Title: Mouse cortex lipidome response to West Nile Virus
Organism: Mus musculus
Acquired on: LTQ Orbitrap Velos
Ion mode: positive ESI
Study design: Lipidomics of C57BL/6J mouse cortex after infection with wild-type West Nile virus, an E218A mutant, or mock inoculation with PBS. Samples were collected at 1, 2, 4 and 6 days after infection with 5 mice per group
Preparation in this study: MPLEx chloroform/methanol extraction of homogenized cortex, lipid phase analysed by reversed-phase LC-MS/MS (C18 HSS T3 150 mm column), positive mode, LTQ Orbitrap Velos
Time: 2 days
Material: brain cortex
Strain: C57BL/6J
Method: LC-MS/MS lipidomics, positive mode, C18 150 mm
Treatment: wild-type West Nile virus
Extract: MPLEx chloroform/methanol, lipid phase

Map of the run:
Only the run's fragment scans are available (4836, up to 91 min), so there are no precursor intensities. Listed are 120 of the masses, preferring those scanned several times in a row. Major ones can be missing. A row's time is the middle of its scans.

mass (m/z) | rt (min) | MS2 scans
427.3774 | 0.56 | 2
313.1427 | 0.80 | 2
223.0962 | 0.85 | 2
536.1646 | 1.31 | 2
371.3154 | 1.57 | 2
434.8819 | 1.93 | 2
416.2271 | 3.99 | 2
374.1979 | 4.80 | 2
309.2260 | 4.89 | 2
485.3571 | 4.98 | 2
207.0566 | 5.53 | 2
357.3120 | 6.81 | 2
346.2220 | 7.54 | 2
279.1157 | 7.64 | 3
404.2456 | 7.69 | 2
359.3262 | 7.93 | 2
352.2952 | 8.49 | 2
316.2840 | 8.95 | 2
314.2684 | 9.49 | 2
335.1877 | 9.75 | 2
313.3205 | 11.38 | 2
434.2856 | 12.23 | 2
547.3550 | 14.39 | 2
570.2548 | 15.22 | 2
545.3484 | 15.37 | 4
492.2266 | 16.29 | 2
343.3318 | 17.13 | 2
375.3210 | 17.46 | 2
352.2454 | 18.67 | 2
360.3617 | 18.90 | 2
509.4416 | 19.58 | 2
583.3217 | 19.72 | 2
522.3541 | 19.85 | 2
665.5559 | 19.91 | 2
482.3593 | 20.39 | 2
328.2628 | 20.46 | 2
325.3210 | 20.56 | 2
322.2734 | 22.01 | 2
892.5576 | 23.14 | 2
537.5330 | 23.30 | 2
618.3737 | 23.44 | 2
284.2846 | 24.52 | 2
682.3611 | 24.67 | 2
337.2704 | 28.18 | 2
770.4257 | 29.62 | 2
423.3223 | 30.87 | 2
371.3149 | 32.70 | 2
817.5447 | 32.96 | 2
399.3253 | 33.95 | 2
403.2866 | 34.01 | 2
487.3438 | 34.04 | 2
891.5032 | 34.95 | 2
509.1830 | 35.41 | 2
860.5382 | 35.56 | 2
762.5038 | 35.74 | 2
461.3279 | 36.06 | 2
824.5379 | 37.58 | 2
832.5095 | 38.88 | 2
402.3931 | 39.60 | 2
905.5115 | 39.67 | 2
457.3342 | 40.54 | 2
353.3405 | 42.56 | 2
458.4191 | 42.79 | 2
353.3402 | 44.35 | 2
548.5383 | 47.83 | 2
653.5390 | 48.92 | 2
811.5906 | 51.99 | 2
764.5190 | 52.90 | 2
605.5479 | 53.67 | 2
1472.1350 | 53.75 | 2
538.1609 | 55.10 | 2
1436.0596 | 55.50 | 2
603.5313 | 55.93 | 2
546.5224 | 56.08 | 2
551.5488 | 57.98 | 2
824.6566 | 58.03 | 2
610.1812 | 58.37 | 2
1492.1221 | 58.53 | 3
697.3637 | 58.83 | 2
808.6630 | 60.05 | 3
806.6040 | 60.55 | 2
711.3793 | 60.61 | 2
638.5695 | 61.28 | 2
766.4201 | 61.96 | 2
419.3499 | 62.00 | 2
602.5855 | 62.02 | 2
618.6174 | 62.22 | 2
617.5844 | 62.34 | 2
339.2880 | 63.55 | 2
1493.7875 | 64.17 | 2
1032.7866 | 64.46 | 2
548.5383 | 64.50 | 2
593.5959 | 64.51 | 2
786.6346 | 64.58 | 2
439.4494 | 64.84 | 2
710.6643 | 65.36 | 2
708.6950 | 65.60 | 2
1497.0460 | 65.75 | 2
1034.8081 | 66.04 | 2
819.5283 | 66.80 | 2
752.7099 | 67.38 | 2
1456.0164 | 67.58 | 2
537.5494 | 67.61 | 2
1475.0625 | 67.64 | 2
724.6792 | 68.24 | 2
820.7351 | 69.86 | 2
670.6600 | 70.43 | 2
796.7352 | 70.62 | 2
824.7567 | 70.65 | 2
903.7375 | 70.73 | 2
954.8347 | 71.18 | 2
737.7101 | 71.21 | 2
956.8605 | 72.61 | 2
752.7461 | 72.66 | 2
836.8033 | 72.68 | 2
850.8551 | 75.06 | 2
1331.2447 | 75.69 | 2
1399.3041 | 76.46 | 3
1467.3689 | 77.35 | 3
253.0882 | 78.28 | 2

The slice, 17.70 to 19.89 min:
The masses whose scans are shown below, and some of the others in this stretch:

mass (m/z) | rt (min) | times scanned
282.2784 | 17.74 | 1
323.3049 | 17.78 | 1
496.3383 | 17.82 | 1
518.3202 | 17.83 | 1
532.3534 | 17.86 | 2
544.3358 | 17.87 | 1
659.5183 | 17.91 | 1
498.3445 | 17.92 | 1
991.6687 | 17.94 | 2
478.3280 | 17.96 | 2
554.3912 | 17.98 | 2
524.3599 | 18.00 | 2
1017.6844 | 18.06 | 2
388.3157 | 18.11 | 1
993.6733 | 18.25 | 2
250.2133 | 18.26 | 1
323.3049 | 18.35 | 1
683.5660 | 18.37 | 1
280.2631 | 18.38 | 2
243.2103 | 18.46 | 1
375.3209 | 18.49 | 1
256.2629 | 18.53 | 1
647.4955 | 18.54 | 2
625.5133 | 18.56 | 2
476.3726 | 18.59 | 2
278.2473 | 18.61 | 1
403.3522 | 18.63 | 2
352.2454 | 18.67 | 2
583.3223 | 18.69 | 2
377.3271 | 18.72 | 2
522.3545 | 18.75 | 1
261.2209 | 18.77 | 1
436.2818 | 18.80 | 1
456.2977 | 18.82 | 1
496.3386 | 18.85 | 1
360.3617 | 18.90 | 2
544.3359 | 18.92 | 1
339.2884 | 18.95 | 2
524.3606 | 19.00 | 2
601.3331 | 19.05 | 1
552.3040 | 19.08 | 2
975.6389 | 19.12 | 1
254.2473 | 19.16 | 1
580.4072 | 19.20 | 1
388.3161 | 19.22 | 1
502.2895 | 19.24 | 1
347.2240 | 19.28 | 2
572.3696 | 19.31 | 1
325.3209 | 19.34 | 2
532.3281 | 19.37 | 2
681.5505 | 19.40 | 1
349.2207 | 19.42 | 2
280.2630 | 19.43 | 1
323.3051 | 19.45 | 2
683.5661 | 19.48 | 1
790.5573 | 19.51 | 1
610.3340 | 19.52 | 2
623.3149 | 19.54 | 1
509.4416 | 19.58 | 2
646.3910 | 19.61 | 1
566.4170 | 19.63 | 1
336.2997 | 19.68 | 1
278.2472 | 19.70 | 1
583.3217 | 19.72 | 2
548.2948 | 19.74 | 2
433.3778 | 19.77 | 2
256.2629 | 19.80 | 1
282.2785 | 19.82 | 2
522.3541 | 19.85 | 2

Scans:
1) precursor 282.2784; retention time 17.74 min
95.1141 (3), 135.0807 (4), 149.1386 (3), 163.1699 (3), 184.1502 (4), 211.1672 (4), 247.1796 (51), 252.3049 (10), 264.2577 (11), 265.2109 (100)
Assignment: Best ion formula, uncertain: C18H36NO+. Some main peaks are unassigned, so the spectrum may be mixed.

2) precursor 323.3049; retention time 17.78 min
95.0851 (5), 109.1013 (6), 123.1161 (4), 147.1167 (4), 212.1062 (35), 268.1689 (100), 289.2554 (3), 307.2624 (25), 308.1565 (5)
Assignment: Composition C20H39N2O+; not identified further. This scan alone may not settle the call. Some main peaks are unassigned, so the spectrum may be mixed.

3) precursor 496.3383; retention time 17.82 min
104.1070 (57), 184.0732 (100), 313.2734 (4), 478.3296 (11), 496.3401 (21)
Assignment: Level 3: LPC 16:0 | C24H50NO7P | [M+H]+.
Fragment ions: 104.1070 C5H14NO+; 184.0732 C5H15NO4P+; 478.3296 C24H49NO6P+; 496.3401 C24H51NO7P+ precursor

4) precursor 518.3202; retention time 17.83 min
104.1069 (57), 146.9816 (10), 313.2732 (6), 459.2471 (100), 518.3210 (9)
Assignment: Appears at about the same time as scan 3, and together they fit one molecule, C24H50NO7P, as [M+H]+ there and [M+Na]+ here. Likely the lipid LPC 16:0 (C24H50NO7P, [M+Na]+). Confidence 0.73.
Fragment ions: 104.1069 C5H14NO+; 146.9816 C2H5NaO4P+; 313.2732 C19H37O3+; 459.2471 C21H41NaO7P+; 518.3210 C24H50NNaO7P+ precursor

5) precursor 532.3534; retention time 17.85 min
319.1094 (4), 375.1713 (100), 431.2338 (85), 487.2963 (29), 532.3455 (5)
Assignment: Level 4: C31H50NO4P | [M+H]+.
Fragment ions: 375.1713 C21H28O4P+; 431.2338 C25H36O4P+; 487.2963 C29H44O4P+

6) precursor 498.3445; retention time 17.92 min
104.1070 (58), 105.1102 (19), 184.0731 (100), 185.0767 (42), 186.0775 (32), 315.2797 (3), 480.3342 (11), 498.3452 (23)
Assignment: Best ion formula, uncertain: C24H51NO7P+. What was isolated is the M+2 isotope of that ion. Confidence 0.80.

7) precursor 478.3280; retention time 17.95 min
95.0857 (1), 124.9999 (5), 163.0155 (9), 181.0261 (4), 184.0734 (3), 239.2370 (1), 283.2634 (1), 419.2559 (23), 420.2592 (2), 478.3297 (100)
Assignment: Likely the lipid LPC O-16:2 (C24H48NO6P, [M+H]+). Confidence 0.74.
Fragment ions: 124.9999 C2H6O4P+; 163.0155 C5H8O4P+; 181.0261 C5H10O5P+; 184.0734 C5H15NO4P+; 239.2370 C16H31O+; 283.2634 C18H35O2+; 419.2559 C21H40O6P+; 478.3297 C24H49NO6P+ precursor

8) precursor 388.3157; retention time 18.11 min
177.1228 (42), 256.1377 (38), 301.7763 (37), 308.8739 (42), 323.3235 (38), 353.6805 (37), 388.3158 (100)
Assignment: Best ion formula, uncertain: C20H42N3O4+. This scan alone may not settle the call. Some main peaks are unassigned, so the spectrum may be mixed.

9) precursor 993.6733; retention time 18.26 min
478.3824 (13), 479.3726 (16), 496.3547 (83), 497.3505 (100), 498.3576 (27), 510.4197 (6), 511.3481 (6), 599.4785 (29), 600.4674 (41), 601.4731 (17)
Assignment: Best ion formula, uncertain: C48H101N2O14P2+. What was isolated is the M+2 isotope of that ion. Confidence 0.78.

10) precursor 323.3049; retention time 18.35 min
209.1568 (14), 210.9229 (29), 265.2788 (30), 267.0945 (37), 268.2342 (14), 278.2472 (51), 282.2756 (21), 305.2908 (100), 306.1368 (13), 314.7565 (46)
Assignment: Best ion formula, uncertain: C20H39N2O+.

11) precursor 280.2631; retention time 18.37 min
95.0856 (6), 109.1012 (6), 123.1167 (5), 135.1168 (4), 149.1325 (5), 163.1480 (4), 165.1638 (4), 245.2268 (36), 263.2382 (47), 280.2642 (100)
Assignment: Composition C18H34NO+; not identified further. Confidence 1.00. Class: Fatty Acyls.
Fragment ions: 95.0856 C7H11+; 109.1012 C8H13+; 123.1167 C9H15+; 135.1168 C10H15+; 149.1325 C11H17+; 163.1480 C12H19+; 165.1638 C12H21+; 245.2268 C18H29+; 280.2642 C18H34NO+ precursor

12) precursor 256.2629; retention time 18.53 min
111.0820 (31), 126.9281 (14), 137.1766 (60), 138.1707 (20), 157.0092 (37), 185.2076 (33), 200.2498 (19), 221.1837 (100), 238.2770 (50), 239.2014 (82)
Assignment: Best ion formula, uncertain: C16H34NO+.

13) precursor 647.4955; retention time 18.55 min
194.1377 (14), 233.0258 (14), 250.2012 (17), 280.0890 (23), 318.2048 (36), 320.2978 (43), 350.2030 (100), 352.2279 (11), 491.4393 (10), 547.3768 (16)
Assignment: Best ion formula, uncertain: C36H68N2NaO6+. This scan alone may not settle the call.

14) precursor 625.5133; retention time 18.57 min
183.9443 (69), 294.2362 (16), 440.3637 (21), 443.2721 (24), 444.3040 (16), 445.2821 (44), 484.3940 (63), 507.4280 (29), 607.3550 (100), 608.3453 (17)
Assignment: Best ion formula, uncertain: C36H69N2O6+. Another ion of the same compound would help confirm this. Some main peaks are unassigned, so the spectrum may be mixed.

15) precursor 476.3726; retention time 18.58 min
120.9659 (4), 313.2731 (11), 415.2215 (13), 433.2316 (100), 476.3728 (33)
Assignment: Best ion formula, uncertain: C29H50NO4+. Some main peaks are unassigned, so the spectrum may be mixed.

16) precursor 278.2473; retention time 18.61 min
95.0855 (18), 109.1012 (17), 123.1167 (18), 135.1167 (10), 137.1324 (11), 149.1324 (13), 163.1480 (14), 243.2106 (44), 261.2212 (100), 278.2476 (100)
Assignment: Composition C18H32NO+; not identified further. Confidence 0.99.
Fragment ions: 95.0855 C7H11+; 109.1012 C8H13+; 123.1167 C9H15+; 135.1167 C10H15+; 137.1324 C10H17+; 149.1324 C11H17+; 163.1480 C12H19+; 243.2106 C18H27+; 261.2212 C18H29O+; 278.2476 C18H32NO+ precursor

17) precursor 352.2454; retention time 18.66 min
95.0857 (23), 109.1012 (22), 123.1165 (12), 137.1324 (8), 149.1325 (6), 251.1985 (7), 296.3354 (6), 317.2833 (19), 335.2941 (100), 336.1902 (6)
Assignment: Small ions: 149.1325 C11H17+, 137.1324 C10H17+, 123.1165 C9H15+, 109.1012 C8H13+, 95.0857 C7H11+. Formula: undetermined. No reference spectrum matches.

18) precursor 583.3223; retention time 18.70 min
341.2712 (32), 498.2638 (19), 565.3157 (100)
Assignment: Best ion formula, uncertain: C32H48NaO8+. Confidence 0.64.
Fragment ions: 565.3157 C32H46NaO7+

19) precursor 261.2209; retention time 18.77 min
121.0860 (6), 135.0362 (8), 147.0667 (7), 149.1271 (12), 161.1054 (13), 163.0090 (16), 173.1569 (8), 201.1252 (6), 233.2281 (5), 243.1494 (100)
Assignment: Composition C18H29O+; not identified further. This scan alone may not settle the call. Some main peaks are unassigned, so the spectrum may be mixed.

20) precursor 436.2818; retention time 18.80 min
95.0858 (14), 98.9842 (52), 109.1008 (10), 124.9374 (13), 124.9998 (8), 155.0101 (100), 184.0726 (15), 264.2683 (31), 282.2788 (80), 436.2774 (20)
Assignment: A weak lead: LPE O-16:2, C21H42NO6P, [M+H]+. Confidence 0.65.
Fragment ions: 95.0858 C7H11+; 98.9842 H4O4P+; 109.1008 C8H13+; 124.9998 C2H6O4P+; 155.0101 C3H8O5P+; 184.0726 C5H15NO4P+; 264.2683 C18H34N+; 282.2788 C18H36NO+; 436.2774 C21H43NO6P+ precursor

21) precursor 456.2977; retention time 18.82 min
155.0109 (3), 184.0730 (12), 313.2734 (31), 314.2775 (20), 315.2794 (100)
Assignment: Mass differences fit C2H8NO4P to 315.2794. Tentative formulas, best first: C21H48NO5P2+, score 0.12. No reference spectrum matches.

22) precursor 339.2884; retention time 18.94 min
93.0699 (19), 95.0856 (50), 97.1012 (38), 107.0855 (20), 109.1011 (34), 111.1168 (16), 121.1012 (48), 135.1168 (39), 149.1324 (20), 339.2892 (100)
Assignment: Composition C21H39O3+; not identified further. Confidence 1.00.
Fragment ions: 93.0699 C7H9+; 95.0856 C7H11+; 97.1012 C7H13+; 107.0855 C8H11+; 109.1011 C8H13+; 111.1168 C8H15+; 121.1012 C9H13+; 135.1168 C10H15+; 149.1324 C11H17+; 339.2892 C21H39O3+ precursor

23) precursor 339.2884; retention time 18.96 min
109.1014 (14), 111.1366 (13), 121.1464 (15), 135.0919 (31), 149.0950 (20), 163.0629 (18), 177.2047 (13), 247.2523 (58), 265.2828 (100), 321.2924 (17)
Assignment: Composition C21H39O3+; not identified further. This scan alone may not settle the call. Some main peaks are unassigned, so the spectrum may be mixed.

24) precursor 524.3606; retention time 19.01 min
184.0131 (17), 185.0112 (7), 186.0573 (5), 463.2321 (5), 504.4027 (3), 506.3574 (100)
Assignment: Best ion formula, uncertain: C26H53NO7P+. What was isolated is the M+2 isotope of that ion.

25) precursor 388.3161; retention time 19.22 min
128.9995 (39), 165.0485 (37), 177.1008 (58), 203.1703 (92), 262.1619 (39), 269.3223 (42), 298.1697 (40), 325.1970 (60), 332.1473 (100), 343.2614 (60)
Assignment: Formula: undetermined. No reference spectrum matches.

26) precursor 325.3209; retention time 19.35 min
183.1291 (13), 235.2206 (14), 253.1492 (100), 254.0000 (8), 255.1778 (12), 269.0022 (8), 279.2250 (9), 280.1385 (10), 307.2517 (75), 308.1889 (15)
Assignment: Best ion formula, uncertain: C20H41N2O+. This scan alone may not settle the call. Some main peaks are unassigned, so the spectrum may be mixed.

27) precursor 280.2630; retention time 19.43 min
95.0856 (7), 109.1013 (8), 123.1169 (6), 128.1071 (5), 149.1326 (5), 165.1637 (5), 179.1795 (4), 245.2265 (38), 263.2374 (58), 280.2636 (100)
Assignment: Composition C18H34NO+; not identified further. Confidence 1.00. Class: Fatty Acyls.
Fragment ions: 95.0856 C7H11+; 109.1013 C8H13+; 123.1169 C9H15+; 128.1071 C7H14NO+; 149.1326 C11H17+; 165.1637 C12H21+; 179.1795 C13H23+; 245.2265 C18H29+; 263.2374 C18H31O+; 280.2636 C18H34NO+ precursor

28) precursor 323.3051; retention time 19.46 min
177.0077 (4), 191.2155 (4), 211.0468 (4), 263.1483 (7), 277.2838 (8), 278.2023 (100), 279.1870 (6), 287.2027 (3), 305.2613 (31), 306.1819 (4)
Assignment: Best ion formula, uncertain: C20H39N2O+. This scan alone may not settle the call. Some main peaks are unassigned, so the spectrum may be mixed.

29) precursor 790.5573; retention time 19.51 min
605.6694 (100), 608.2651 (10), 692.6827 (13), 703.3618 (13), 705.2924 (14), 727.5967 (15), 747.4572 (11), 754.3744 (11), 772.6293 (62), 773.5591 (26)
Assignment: Best ion formula, uncertain: C42H81NO10P+. This scan alone may not settle the call. Some main peaks are unassigned, so the spectrum may be mixed.

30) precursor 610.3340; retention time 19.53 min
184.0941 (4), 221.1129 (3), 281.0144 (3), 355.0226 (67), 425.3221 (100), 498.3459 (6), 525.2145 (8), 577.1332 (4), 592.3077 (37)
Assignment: Likely siloxane background ion. This scan alone may not settle the call. Confidence 0.93.

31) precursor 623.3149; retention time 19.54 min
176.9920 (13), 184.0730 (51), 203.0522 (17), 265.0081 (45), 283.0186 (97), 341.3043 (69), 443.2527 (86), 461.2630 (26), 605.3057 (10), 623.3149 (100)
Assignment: Mass differences fit C6H10O5 to 461.2630, C6H12O6 to 443.2527. Tentative formulas, best first: C27H53NaO12P+, score 0.78. If right, neutral C27H53O12P, [M+Na]+. If C27H53NaO12P+: assigned ions: 605.3057 C27H51NaO11P+, 461.2630 C21H43NaO7P+, 443.2527 C21H41NaO6P+, 341.3043 C21H41O3+, 283.0186 C6H13NaO9P+, 265.0081 C6H11NaO8P+, 203.0522 C6H12NaO6+, 176.9920 C3H7NaO5P+. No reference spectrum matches.

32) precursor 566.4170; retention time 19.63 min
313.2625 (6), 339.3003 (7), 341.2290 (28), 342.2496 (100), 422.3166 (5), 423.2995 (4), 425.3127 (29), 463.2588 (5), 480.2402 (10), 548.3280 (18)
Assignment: Composition C29H61NO7P+; not identified further. This scan alone may not settle the call.

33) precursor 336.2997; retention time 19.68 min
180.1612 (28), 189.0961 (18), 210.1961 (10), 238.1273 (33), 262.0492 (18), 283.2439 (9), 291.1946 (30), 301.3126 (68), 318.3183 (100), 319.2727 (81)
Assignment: Best ion formula, uncertain: C20H38N3O+. Some main peaks are unassigned, so the spectrum may be mixed.

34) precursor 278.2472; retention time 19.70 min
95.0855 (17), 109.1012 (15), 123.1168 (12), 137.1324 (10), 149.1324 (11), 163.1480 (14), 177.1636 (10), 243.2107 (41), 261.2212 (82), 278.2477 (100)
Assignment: Composition C18H32NO+; not identified further. Confidence 0.98.
Fragment ions: 95.0855 C7H11+; 109.1012 C8H13+; 123.1168 C9H15+; 137.1324 C10H17+; 149.1324 C11H17+; 163.1480 C12H19+; 177.1636 C13H21+; 243.2107 C18H27+; 261.2212 C18H29O+; 278.2477 C18H32NO+ precursor

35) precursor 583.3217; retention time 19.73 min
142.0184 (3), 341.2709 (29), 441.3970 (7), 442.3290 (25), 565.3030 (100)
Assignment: Best ion formula, uncertain: C27H52O11P+. This scan alone may not settle the call.

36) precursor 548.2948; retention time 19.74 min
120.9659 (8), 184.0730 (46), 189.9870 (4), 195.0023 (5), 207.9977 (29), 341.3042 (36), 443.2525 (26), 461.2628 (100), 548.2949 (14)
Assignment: Lipid LPS 18:0 (C24H48NO9P, [M+Na]+); chains and positions are not fixed. Confidence 0.91.
Fragment ions: 189.9870 C3H6NNaO5P+; 195.0023 C3H9NaO6P+; 207.9977 C3H8NNaO6P+; 341.3042 C21H41O3+; 443.2525 C21H41NaO6P+; 461.2628 C21H43NaO7P+; 548.2949 C24H48NNaO9P+ precursor

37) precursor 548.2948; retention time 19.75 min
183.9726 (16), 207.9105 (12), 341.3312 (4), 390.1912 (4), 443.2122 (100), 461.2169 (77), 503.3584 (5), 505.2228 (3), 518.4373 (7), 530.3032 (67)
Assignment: Composition C24H48NNaO9P+; not identified further. This scan alone may not settle the call.

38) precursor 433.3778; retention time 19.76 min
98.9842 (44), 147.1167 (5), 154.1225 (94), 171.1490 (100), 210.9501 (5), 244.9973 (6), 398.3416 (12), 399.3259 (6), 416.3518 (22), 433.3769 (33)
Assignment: Best ion formula, uncertain: C27H49N2O2+. Confidence 0.89.
Fragment ions: 147.1167 C11H15+; 154.1225 C9H16NO+; 171.1490 C9H19N2O+; 398.3416 C27H44NO+; 416.3518 C27H46NO2+; 433.3769 C27H49N2O2+ precursor

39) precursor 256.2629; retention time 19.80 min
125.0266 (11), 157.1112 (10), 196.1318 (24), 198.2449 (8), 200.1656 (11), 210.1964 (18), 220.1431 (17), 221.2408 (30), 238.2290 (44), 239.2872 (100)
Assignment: Best ion formula, uncertain: C16H34NO+. Some main peaks are unassigned, so the spectrum may be mixed.

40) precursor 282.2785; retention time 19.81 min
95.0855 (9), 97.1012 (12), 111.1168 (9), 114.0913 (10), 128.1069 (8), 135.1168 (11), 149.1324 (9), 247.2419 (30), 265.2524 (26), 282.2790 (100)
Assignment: A weak lead: FA 18:1 amide, C18H35NO, [M+H]+. Confidence 0.53.
Fragment ions: 95.0855 C7H11+; 97.1012 C7H13+; 111.1168 C8H15+; 114.0913 C6H12NO+; 128.1069 C7H14NO+; 135.1168 C10H15+; 149.1324 C11H17+; 247.2419 C18H31+; 265.2524 C18H33O+; 282.2790 C18H36NO+ precursor

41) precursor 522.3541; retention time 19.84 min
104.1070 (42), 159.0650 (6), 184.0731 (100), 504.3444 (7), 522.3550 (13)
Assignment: lysophosphatidylcholine; LPC 18:1; C26H52NO7P; [M+H]+. The chain is known only by its carbons and double bonds.
Fragment ions: 104.1070 C5H14NO+; 159.0650 C7H11O4+; 184.0731 C5H15NO4P+; 504.3444 C26H51NO6P+; 522.3550 C26H53NO7P+ precursor

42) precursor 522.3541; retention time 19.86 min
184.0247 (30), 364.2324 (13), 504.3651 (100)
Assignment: Best ion formula, uncertain: C26H53NO7P+. Some main peaks are unassigned, so the spectrum may be mixed.

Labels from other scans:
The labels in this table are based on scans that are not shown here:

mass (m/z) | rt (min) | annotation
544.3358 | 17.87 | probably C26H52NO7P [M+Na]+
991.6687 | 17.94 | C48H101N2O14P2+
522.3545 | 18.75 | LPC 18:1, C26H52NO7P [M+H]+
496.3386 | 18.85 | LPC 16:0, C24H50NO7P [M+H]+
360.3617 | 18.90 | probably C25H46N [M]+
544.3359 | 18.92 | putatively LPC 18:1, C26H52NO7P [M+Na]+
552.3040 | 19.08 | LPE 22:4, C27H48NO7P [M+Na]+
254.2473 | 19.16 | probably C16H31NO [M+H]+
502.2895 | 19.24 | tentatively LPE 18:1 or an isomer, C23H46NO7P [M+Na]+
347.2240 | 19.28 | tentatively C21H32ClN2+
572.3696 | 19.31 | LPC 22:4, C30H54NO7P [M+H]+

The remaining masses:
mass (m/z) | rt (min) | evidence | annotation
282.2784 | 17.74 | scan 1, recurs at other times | tentatively C18H36NO+ (the spectrum may be mixed) (perhaps background, or a peak's tail)
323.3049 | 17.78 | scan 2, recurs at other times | probably C20H39N2O+ (the spectrum may be mixed) (perhaps background, or a peak's tail)
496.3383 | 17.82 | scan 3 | LPC 16:0, C24H50NO7P [M+H]+
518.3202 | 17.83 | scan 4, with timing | probably [M+Na]+ of the molecule that gives 496.3383 (LPC 16:0)
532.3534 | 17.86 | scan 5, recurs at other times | probably C31H50NO4P [M+H]+ (perhaps background, or a peak's tail)
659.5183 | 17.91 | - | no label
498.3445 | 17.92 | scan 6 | perhaps an isotope peak of C24H51NO7P+
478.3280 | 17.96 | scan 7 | likely LPC O-16:2, C24H48NO6P [M+H]+
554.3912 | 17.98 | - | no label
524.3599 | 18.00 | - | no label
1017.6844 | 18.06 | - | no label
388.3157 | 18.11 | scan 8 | tentatively C20H42N3O4+ (the spectrum may be mixed)
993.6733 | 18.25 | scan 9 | perhaps an isotope peak of C48H101N2O14P2+
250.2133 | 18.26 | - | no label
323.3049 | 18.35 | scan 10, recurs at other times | tentatively C20H39N2O+ (perhaps background, or a peak's tail)
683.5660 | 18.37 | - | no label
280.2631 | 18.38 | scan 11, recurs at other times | C18H34NO+ (perhaps background, or a peak's tail)
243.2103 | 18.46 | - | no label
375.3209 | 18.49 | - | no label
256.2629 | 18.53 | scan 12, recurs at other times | tentatively C16H34NO+ (perhaps background, or a peak's tail)
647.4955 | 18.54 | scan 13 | tentatively C36H68N2NaO6+
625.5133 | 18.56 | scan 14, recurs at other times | tentatively C36H69N2O6+ (the spectrum may be mixed) (perhaps background, or a peak's tail)
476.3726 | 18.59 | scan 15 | tentatively C29H50NO4+ (the spectrum may be mixed)
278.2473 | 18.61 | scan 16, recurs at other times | C18H32NO+ (perhaps background, or a peak's tail)
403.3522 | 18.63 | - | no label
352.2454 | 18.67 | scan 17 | no label
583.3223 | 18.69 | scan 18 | tentatively C32H48NaO8+
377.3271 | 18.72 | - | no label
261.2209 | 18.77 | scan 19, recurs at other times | probably C18H29O+ (the spectrum may be mixed) (perhaps background, or a peak's tail)
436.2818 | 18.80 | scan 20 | tentatively LPE O-16:2, C21H42NO6P [M+H]+
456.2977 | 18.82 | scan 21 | no label
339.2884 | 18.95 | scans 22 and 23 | C21H39O3+
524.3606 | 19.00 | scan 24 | perhaps an isotope peak of C26H53NO7P+
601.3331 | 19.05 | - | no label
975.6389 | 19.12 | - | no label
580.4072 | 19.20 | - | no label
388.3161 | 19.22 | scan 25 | no label
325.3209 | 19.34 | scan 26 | tentatively C20H41N2O+ (the spectrum may be mixed)
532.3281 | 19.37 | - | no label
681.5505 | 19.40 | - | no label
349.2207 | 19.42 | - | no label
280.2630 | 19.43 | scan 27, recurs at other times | C18H34NO+ (perhaps background, or a peak's tail)
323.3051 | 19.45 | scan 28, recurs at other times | tentatively C20H39N2O+ (the spectrum may be mixed) (perhaps background, or a peak's tail)
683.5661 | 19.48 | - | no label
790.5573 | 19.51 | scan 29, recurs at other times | tentatively C42H81NO10P+ (the spectrum may be mixed) (perhaps background, or a peak's tail)
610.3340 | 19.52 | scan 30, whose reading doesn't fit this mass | no label
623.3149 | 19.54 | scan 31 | no label
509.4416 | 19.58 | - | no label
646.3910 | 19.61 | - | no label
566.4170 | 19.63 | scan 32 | probably C29H61NO7P+
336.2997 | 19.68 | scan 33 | tentatively C20H38N3O+ (the spectrum may be mixed)
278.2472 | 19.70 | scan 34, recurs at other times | C18H32NO+ (perhaps background, or a peak's tail)
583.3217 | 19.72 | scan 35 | tentatively C27H52O11P+
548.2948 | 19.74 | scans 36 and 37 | LPS 18:0, C24H48NO9P [M+Na]+
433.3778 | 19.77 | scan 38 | tentatively C27H49N2O2+
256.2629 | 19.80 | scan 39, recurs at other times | tentatively C16H34NO+ (the spectrum may be mixed) (perhaps background, or a peak's tail)
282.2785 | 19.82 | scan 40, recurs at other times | tentatively FA 18:1 amide, C18H35NO [M+H]+, usually a lab contaminant (perhaps background, or a peak's tail)
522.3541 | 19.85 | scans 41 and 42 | LPC 18:1, C26H52NO7P [M+H]+

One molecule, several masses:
- At 17.82 min, 2 masses probably come from one molecule, LPC 16:0 (C24H50NO7P): 496.3383 [M+H]+ and 518.3202 [M+Na]+.